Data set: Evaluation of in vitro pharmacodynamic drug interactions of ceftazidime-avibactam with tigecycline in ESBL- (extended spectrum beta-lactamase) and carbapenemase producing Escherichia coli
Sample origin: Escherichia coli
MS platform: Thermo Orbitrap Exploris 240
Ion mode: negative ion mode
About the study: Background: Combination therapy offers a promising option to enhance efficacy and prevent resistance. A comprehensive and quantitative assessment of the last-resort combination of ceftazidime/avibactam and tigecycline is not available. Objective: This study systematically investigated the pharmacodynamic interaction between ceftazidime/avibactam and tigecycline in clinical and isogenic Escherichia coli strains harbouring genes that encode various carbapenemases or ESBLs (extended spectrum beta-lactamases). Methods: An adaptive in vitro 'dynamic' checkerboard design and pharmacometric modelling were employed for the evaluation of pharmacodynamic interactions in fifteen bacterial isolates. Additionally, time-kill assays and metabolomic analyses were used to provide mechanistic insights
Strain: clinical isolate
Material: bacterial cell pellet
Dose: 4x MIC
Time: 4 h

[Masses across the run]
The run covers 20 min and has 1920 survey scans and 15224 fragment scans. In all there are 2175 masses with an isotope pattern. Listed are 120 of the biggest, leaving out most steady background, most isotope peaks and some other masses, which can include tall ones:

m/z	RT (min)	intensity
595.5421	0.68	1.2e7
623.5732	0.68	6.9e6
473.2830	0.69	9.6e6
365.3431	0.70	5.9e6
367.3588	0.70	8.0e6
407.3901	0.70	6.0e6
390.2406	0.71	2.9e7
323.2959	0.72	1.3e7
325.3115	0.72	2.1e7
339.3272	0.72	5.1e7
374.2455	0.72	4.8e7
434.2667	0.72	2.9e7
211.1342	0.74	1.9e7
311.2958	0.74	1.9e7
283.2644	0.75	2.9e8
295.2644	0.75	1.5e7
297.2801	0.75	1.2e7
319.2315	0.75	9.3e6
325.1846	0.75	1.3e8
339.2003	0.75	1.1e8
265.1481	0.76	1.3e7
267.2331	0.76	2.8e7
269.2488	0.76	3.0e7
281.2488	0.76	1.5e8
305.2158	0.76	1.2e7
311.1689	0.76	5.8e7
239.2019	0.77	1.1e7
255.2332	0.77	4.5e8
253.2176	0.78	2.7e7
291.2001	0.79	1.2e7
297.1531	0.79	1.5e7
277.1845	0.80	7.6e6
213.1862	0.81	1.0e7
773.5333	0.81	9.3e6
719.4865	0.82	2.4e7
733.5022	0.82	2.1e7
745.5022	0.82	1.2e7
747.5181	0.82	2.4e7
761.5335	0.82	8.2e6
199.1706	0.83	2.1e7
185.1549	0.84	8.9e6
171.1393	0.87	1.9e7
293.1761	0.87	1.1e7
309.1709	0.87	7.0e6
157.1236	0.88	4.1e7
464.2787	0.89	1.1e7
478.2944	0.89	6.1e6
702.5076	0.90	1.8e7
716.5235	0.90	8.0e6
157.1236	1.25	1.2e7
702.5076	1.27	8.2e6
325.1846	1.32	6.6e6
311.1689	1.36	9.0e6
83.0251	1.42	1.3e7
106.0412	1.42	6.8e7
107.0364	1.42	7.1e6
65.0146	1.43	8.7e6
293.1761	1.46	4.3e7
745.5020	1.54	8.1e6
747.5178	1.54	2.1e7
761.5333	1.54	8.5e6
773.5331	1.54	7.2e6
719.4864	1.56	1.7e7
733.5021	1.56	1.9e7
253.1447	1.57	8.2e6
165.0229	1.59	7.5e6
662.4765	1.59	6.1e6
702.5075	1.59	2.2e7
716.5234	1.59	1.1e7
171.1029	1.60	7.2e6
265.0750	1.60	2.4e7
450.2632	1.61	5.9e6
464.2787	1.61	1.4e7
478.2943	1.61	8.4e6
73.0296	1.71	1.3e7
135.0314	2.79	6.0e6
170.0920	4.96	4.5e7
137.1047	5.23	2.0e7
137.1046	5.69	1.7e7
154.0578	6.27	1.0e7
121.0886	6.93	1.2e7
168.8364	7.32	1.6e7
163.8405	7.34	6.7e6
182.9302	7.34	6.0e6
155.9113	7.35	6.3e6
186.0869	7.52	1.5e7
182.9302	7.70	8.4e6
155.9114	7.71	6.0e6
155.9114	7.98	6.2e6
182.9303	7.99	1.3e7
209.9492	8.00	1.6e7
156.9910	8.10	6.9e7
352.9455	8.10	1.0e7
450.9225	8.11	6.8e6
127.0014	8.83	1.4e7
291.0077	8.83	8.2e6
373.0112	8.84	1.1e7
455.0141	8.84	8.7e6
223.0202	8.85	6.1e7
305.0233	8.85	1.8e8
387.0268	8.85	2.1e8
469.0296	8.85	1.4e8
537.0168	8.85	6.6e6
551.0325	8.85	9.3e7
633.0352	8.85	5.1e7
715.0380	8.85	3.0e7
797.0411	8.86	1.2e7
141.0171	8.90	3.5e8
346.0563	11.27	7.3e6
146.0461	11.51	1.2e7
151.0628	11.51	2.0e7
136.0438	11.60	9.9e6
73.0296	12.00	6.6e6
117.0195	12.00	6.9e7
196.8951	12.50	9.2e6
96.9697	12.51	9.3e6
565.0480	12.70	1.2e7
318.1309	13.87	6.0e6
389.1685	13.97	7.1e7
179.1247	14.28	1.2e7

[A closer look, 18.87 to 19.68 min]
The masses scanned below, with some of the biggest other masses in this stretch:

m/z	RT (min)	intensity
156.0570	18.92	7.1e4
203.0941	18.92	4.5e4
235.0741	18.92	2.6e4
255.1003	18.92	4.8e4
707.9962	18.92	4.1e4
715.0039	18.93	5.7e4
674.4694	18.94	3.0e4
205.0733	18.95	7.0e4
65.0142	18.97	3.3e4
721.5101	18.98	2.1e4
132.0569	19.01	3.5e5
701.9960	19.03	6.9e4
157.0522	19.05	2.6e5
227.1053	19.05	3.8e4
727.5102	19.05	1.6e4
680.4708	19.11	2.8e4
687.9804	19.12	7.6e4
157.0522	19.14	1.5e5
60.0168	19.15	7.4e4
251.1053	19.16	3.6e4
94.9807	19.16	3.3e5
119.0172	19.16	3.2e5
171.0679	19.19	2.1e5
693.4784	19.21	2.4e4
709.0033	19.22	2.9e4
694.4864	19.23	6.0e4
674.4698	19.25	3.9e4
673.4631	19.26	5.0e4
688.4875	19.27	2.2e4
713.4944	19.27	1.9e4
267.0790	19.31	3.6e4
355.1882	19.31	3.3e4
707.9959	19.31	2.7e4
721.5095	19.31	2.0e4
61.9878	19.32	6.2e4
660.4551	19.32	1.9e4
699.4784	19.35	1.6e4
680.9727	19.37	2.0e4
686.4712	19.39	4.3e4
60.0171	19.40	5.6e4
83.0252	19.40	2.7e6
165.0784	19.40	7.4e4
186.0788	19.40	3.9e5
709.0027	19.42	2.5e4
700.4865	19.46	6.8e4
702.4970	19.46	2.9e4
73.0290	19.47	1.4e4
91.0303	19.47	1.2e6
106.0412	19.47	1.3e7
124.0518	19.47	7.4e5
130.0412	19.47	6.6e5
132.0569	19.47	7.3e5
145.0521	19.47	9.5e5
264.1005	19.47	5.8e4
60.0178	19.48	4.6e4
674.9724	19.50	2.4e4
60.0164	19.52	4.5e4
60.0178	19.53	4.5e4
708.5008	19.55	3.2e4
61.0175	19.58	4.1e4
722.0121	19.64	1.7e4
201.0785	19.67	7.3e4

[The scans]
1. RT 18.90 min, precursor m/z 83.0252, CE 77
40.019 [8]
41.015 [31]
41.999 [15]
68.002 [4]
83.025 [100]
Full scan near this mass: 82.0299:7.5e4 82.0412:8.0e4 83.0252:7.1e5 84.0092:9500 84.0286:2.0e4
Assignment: Composition C3H3N2O-; not identified further. (p = 1.00).
Peak formulas, by exact mass:
  83.025 C3H3N2O- precursor
  68.002 C2N2O-•
  41.999 CNO- (loss of C2H3N)
  40.019 C2H2N- (loss of HNCO)

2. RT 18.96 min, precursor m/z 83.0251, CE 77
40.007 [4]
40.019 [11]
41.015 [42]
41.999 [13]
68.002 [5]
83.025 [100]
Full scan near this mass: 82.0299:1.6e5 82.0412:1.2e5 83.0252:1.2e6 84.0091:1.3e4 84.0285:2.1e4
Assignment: Composition C3H3N2O-; not identified further. (p = 1.00).
Peak formulas, by exact mass:
  83.025 C3H3N2O- precursor
  68.002 C2N2O-•
  41.999 CNO- (loss of C2H3N)
  40.019 C2H2N- (loss of HNCO)

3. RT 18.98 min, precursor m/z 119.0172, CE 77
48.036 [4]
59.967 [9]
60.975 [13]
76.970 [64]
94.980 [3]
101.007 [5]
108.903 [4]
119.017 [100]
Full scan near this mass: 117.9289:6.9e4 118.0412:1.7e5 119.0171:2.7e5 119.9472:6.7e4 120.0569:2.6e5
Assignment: Tentative composition C4H7O2S-. (p = 0.51). Likely class: Sulfonyls.
Peak formulas, by exact mass:
  119.017 C4H7O2S- precursor
  101.007 C4H5OS- (loss of H2O)
  76.970 CHO2S- (loss of C3H6)
  60.975 CHOS- (loss of C3H6O)

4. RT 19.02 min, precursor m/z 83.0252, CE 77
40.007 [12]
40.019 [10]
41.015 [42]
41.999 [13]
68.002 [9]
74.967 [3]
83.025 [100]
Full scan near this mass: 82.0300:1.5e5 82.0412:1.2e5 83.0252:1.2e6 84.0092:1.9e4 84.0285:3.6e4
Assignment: Composition C3H3N2O-; not identified further. (p = 1.00).
Peak formulas, by exact mass:
  83.025 C3H3N2O- precursor
  68.002 C2N2O-•
  41.999 CNO- (loss of C2H3N)
  40.019 C2H2N- (loss of HNCO)

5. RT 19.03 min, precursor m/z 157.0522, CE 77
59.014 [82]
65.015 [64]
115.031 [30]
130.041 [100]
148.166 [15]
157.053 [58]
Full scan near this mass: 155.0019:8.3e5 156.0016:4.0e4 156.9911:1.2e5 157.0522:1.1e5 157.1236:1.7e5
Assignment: Ion C8H5N4-, likely [M-H]- of C8H6N4; structure open. (p = 0.93).
Peak formulas, by exact mass:
  157.053 C8H5N4- precursor
  130.041 C7H4N3- (loss of HCN)
  65.015 C3HN2- (loss of C5H4N2)
Chance of each structure for C8H6N4 [M-H]-:
  6% [3-(cyanoamino)phenyl]cyanamide, N#CNc1cccc(NC#N)c1
  6% [2-(cyanoamino)phenyl]cyanamide, N#CNc1ccccc1NC#N
  5% quinoxaline-2,3-diimine, N=C1N=c2ccccc2=NC1=N
  4% [4-(cyanoamino)phenyl]cyanamide, N#CNc1ccc(NC#N)cc1
  79% something else

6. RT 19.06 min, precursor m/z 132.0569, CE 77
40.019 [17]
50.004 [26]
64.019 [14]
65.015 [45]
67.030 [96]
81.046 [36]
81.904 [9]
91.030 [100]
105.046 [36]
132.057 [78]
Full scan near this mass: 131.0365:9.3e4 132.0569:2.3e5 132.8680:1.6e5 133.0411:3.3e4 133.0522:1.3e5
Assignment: Ion C7H6N3-, likely [M-H]- of C7H7N3; structure open. (p = 0.99).
Peak formulas, by exact mass:
  132.057 C7H6N3- precursor
  105.046 C6H5N2- (loss of HCN)
  91.030 C5H3N2- (loss of C2H3N)
  67.030 C3H3N2- (loss of C4H3N)
  65.015 C3HN2- (loss of C4H5N)
  64.019 C4H2N- (loss of C3H4N2)
  50.004 C3N- (loss of C4H6N2)
  40.019 C2H2N- (loss of C5H4N2)
Chance of each structure for C7H7N3 [M-H]-:
  9% imidazo[1,2-a]pyridin-5-amine, Nc1cccc2nccn12
  8% 1-(1H-pyrrol-2-yl)imidazole, c1c[nH]c(-n2ccnc2)c1
  3% 1-(1H-pyrrol-3-yl)imidazole, c1cn(-c2cc[nH]c2)cn1
  80% something else

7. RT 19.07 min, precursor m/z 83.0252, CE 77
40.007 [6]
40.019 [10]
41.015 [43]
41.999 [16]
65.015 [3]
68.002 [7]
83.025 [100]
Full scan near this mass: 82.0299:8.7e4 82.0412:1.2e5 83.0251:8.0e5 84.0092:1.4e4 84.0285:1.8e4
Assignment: Composition C3H3N2O-; not identified further. (p = 1.00).
Peak formulas, by exact mass:
  83.025 C3H3N2O- precursor
  68.002 C2N2O-•
  65.015 C3HN2- (loss of H2O)
  41.999 CNO- (loss of C2H3N)
  40.019 C2H2N- (loss of HNCO)

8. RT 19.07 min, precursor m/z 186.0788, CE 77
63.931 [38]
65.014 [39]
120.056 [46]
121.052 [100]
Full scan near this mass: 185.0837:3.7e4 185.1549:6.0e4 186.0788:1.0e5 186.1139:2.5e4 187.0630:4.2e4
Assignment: Composition C9H8N5-; not identified further. (p = 0.95).
Peak formulas, by exact mass:
  121.052 C5H5N4- (loss of C4H3N)
  65.014 C3HN2-

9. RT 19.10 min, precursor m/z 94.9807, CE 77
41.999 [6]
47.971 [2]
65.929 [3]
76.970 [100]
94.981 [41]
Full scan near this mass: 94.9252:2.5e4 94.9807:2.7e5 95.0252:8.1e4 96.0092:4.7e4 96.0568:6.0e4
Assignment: Composition CH3O3S-; not identified further. (p = 0.92).
Peak formulas, by exact mass:
  94.981 CH3O3S- precursor
  76.970 CHO2S- (loss of H2O)
Chance of each structure for CH4O3S [M-H]-:
  8% C=S(=O)(O)O
  5% Methanesulfonic acid, CS(=O)(=O)O
  3% hydroxymethanesulfinic acid, O=S(O)CO
  84% something else

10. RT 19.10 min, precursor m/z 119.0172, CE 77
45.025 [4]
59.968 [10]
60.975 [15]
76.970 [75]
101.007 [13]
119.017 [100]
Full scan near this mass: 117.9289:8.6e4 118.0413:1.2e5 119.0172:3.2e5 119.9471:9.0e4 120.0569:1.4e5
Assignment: Tentative composition C4H7O2S-. (p = 0.51).
Peak formulas, by exact mass:
  119.017 C4H7O2S- precursor
  101.007 C4H5OS- (loss of H2O)
  76.970 CHO2S- (loss of C3H6)
  60.975 CHOS- (loss of C3H6O)

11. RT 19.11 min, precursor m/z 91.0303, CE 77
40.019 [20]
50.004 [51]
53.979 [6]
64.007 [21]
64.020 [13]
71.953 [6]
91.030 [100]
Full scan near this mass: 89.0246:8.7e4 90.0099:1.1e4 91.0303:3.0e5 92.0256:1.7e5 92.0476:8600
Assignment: Composition C5H3N2-; not identified further. (p = 1.00).
Peak formulas, by exact mass:
  91.030 C5H3N2- precursor
  64.020 C4H2N- (loss of HCN)
  64.007 C3N2-•
  50.004 C3N- (loss of C2H3N)

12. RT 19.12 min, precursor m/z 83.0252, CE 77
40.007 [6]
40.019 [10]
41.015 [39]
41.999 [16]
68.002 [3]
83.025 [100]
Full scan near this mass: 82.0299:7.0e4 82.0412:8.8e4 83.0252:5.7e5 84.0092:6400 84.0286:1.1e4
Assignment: Composition C3H3N2O-; not identified further. (p = 1.00).
Peak formulas, by exact mass:
  83.025 C3H3N2O- precursor
  41.999 CNO- (loss of C2H3N)
  40.019 C2H2N- (loss of HNCO)

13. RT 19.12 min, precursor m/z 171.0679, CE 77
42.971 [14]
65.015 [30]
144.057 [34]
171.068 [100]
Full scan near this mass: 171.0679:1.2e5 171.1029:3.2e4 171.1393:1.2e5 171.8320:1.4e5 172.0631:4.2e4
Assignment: Ion C9H7N4-, likely [M-H]- of C9H8N4; structure open. (p = 0.91).
Peak formulas, by exact mass:
  171.068 C9H7N4- precursor
  144.057 C8H6N3- (loss of HCN)
  65.015 C3HN2-

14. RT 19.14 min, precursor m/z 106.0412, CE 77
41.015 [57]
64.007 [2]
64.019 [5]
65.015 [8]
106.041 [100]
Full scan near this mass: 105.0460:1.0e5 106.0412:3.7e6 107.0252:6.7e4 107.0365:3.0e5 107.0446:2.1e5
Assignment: Composition C5H4N3-; not identified further. (p = 1.00).
Peak formulas, by exact mass:
  106.041 C5H4N3- precursor
  65.015 C3HN2- (loss of C2H3N)
  64.019 C4H2N- (loss of CH2N2)

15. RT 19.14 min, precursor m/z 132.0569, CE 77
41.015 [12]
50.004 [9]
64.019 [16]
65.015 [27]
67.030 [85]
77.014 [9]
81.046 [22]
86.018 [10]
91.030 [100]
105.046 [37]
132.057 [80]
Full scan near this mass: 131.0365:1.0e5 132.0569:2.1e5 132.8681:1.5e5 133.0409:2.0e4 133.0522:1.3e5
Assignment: Composition C7H6N3-; not identified further. (p = 1.00).
Peak formulas, by exact mass:
  132.057 C7H6N3- precursor
  105.046 C6H5N2- (loss of HCN)
  91.030 C5H3N2- (loss of C2H3N)
  77.014 C4HN2- (loss of C3H5N)
  67.030 C3H3N2- (loss of C4H3N)
  65.015 C3HN2- (loss of C4H5N)
  64.019 C4H2N- (loss of C3H4N2)
  50.004 C3N- (loss of C4H6N2)

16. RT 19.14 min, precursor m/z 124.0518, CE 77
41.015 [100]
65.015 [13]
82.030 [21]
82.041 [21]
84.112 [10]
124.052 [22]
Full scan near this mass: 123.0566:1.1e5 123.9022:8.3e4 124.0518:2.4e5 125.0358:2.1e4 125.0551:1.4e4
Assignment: Composition C5H6N3O-; not identified further. (p = 1.00).
Peak formulas, by exact mass:
  124.052 C5H6N3O- precursor
  82.041 C3H4N3- (loss of C2H2O)
  82.030 C4H4NO- (loss of CH2N2)
  65.015 C3HN2- (loss of C2H5NO)

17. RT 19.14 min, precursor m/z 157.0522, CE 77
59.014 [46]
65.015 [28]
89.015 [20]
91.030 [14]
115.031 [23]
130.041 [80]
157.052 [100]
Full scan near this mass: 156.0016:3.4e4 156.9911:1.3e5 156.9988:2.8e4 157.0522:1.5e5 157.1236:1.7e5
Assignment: Ion C8H5N4-, likely [M-H]- of C8H6N4; structure open. (p = 0.92).
Peak formulas, by exact mass:
  157.052 C8H5N4- precursor
  130.041 C7H4N3- (loss of HCN)
  91.030 C5H3N2- (loss of C3H2N2)
  65.015 C3HN2- (loss of C5H4N2)
Chance of each structure for C8H6N4 [M-H]-:
  6% [3-(cyanoamino)phenyl]cyanamide, N#CNc1cccc(NC#N)c1
  6% [2-(cyanoamino)phenyl]cyanamide, N#CNc1ccccc1NC#N
  5% quinoxaline-2,3-diimine, N=C1N=c2ccccc2=NC1=N
  4% [4-(cyanoamino)phenyl]cyanamide, N#CNc1ccc(NC#N)cc1
  79% something else

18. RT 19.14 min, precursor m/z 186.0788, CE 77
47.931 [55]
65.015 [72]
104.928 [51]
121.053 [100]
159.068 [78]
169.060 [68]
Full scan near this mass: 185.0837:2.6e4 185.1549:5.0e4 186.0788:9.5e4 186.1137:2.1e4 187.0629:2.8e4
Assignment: Ion C9H8N5-, likely [M-H]- of C9H9N5; structure open. (p = 0.91).
Peak formulas, by exact mass:
  159.068 C8H7N4- (loss of HCN)
  121.053 C5H5N4- (loss of C4H3N)
  65.015 C3HN2-

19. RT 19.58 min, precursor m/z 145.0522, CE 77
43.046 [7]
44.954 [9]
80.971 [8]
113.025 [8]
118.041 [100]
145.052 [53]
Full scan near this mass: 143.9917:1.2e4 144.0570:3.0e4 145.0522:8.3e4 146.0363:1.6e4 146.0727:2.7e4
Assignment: Ion C7H5N4-, likely [M-H]- of C7H6N4; structure open. (p = 0.91).
Peak formulas, by exact mass:
  145.052 C7H5N4- precursor
  118.041 C6H4N3- (loss of HCN)

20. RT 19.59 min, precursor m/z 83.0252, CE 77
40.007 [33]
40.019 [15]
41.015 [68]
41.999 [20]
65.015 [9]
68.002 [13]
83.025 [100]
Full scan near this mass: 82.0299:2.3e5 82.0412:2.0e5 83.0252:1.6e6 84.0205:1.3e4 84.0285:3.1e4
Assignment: Composition C3H3N2O-; not identified further. (p = 1.00).
Peak formulas, by exact mass:
  83.025 C3H3N2O- precursor
  68.002 C2N2O-•
  65.015 C3HN2- (loss of H2O)
  41.999 CNO- (loss of C2H3N)
  40.019 C2H2N- (loss of HNCO)

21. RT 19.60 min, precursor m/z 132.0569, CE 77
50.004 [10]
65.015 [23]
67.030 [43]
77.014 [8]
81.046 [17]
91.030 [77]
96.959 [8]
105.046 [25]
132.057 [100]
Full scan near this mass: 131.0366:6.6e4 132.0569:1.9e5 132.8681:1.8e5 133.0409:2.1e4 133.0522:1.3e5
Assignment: Composition C7H6N3-; not identified further. (p = 1.00).
Peak formulas, by exact mass:
  132.057 C7H6N3- precursor
  105.046 C6H5N2- (loss of HCN)
  91.030 C5H3N2- (loss of C2H3N)
  77.014 C4HN2- (loss of C3H5N)
  67.030 C3H3N2- (loss of C4H3N)
  65.015 C3HN2- (loss of C4H5N)
  50.004 C3N- (loss of C4H6N2)

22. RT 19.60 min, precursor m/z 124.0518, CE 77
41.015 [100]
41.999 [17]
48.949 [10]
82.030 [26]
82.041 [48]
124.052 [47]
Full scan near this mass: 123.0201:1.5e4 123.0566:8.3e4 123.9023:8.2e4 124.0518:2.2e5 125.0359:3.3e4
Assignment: Composition C5H6N3O-; not identified further. (p = 1.00).
Peak formulas, by exact mass:
  124.052 C5H6N3O- precursor
  82.041 C3H4N3- (loss of C2H2O)
  82.030 C4H4NO- (loss of CH2N2)
  41.999 CNO- (loss of C4H6N2)

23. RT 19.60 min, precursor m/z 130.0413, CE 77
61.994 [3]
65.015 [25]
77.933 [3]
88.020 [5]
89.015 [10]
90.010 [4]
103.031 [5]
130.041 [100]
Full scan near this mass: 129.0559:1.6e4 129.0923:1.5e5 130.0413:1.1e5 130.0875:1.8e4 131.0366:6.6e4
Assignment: Composition C7H4N3-; not identified further. (p = 1.00).
Peak formulas, by exact mass:
  130.041 C7H4N3- precursor
  90.010 C4N3- (loss of C3H4)
  65.015 C3HN2- (loss of C4H3N)

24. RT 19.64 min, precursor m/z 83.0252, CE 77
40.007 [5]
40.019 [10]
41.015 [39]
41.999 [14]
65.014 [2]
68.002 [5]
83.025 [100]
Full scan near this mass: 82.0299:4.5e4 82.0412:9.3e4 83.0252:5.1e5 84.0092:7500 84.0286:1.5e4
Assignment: Composition C3H3N2O-; not identified further. (p = 1.00).
Peak formulas, by exact mass:
  83.025 C3H3N2O- precursor
  68.002 C2N2O-•
  65.014 C3HN2- (loss of H2O)
  41.999 CNO- (loss of C2H3N)
  40.019 C2H2N- (loss of HNCO)

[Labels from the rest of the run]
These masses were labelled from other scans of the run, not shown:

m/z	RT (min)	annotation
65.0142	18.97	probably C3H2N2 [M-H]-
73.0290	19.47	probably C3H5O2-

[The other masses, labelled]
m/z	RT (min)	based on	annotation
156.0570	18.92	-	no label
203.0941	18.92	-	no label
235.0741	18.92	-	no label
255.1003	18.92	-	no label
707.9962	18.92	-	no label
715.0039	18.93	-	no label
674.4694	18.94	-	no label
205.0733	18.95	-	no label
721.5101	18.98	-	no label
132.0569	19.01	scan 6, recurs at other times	probably C7H7N3 [M-H]- (perhaps background, or a peak's tail)
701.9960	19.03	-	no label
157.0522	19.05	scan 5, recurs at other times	probably C8H6N4 [M-H]- (perhaps background, or a peak's tail)
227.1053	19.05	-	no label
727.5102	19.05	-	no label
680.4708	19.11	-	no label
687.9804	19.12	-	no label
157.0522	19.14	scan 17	probably C8H6N4 [M-H]-
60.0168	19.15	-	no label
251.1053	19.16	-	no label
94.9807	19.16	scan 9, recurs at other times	CH3O3S- (perhaps background, or a peak's tail)
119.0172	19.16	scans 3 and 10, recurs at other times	tentatively C4H7O2S- (perhaps background, or a peak's tail)
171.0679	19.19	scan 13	probably C9H8N4 [M-H]-
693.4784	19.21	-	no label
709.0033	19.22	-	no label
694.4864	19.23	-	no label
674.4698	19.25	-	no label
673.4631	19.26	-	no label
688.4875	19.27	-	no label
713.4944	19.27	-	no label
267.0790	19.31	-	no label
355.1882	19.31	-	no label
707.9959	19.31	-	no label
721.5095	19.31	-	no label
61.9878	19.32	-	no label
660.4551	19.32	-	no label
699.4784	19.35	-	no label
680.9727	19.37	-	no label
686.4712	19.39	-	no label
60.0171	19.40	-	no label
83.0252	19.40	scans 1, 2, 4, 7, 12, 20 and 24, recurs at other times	C3H3N2O- (perhaps background, or a peak's tail)
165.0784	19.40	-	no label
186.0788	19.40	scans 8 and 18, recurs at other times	probably C9H9N5 [M-H]- (perhaps background, or a peak's tail)
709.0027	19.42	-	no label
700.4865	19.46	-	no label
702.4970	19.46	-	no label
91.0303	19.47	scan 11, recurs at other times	C5H3N2- (perhaps background, or a peak's tail)
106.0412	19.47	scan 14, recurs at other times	C5H4N3- (perhaps background, or a peak's tail)
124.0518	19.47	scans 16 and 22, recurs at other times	C5H6N3O- (perhaps background, or a peak's tail)
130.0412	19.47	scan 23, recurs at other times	C7H4N3- (perhaps background, or a peak's tail)
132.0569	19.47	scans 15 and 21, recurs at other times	C7H6N3- (perhaps background, or a peak's tail)
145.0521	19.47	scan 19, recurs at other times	probably C7H6N4 [M-H]- (perhaps background, or a peak's tail)
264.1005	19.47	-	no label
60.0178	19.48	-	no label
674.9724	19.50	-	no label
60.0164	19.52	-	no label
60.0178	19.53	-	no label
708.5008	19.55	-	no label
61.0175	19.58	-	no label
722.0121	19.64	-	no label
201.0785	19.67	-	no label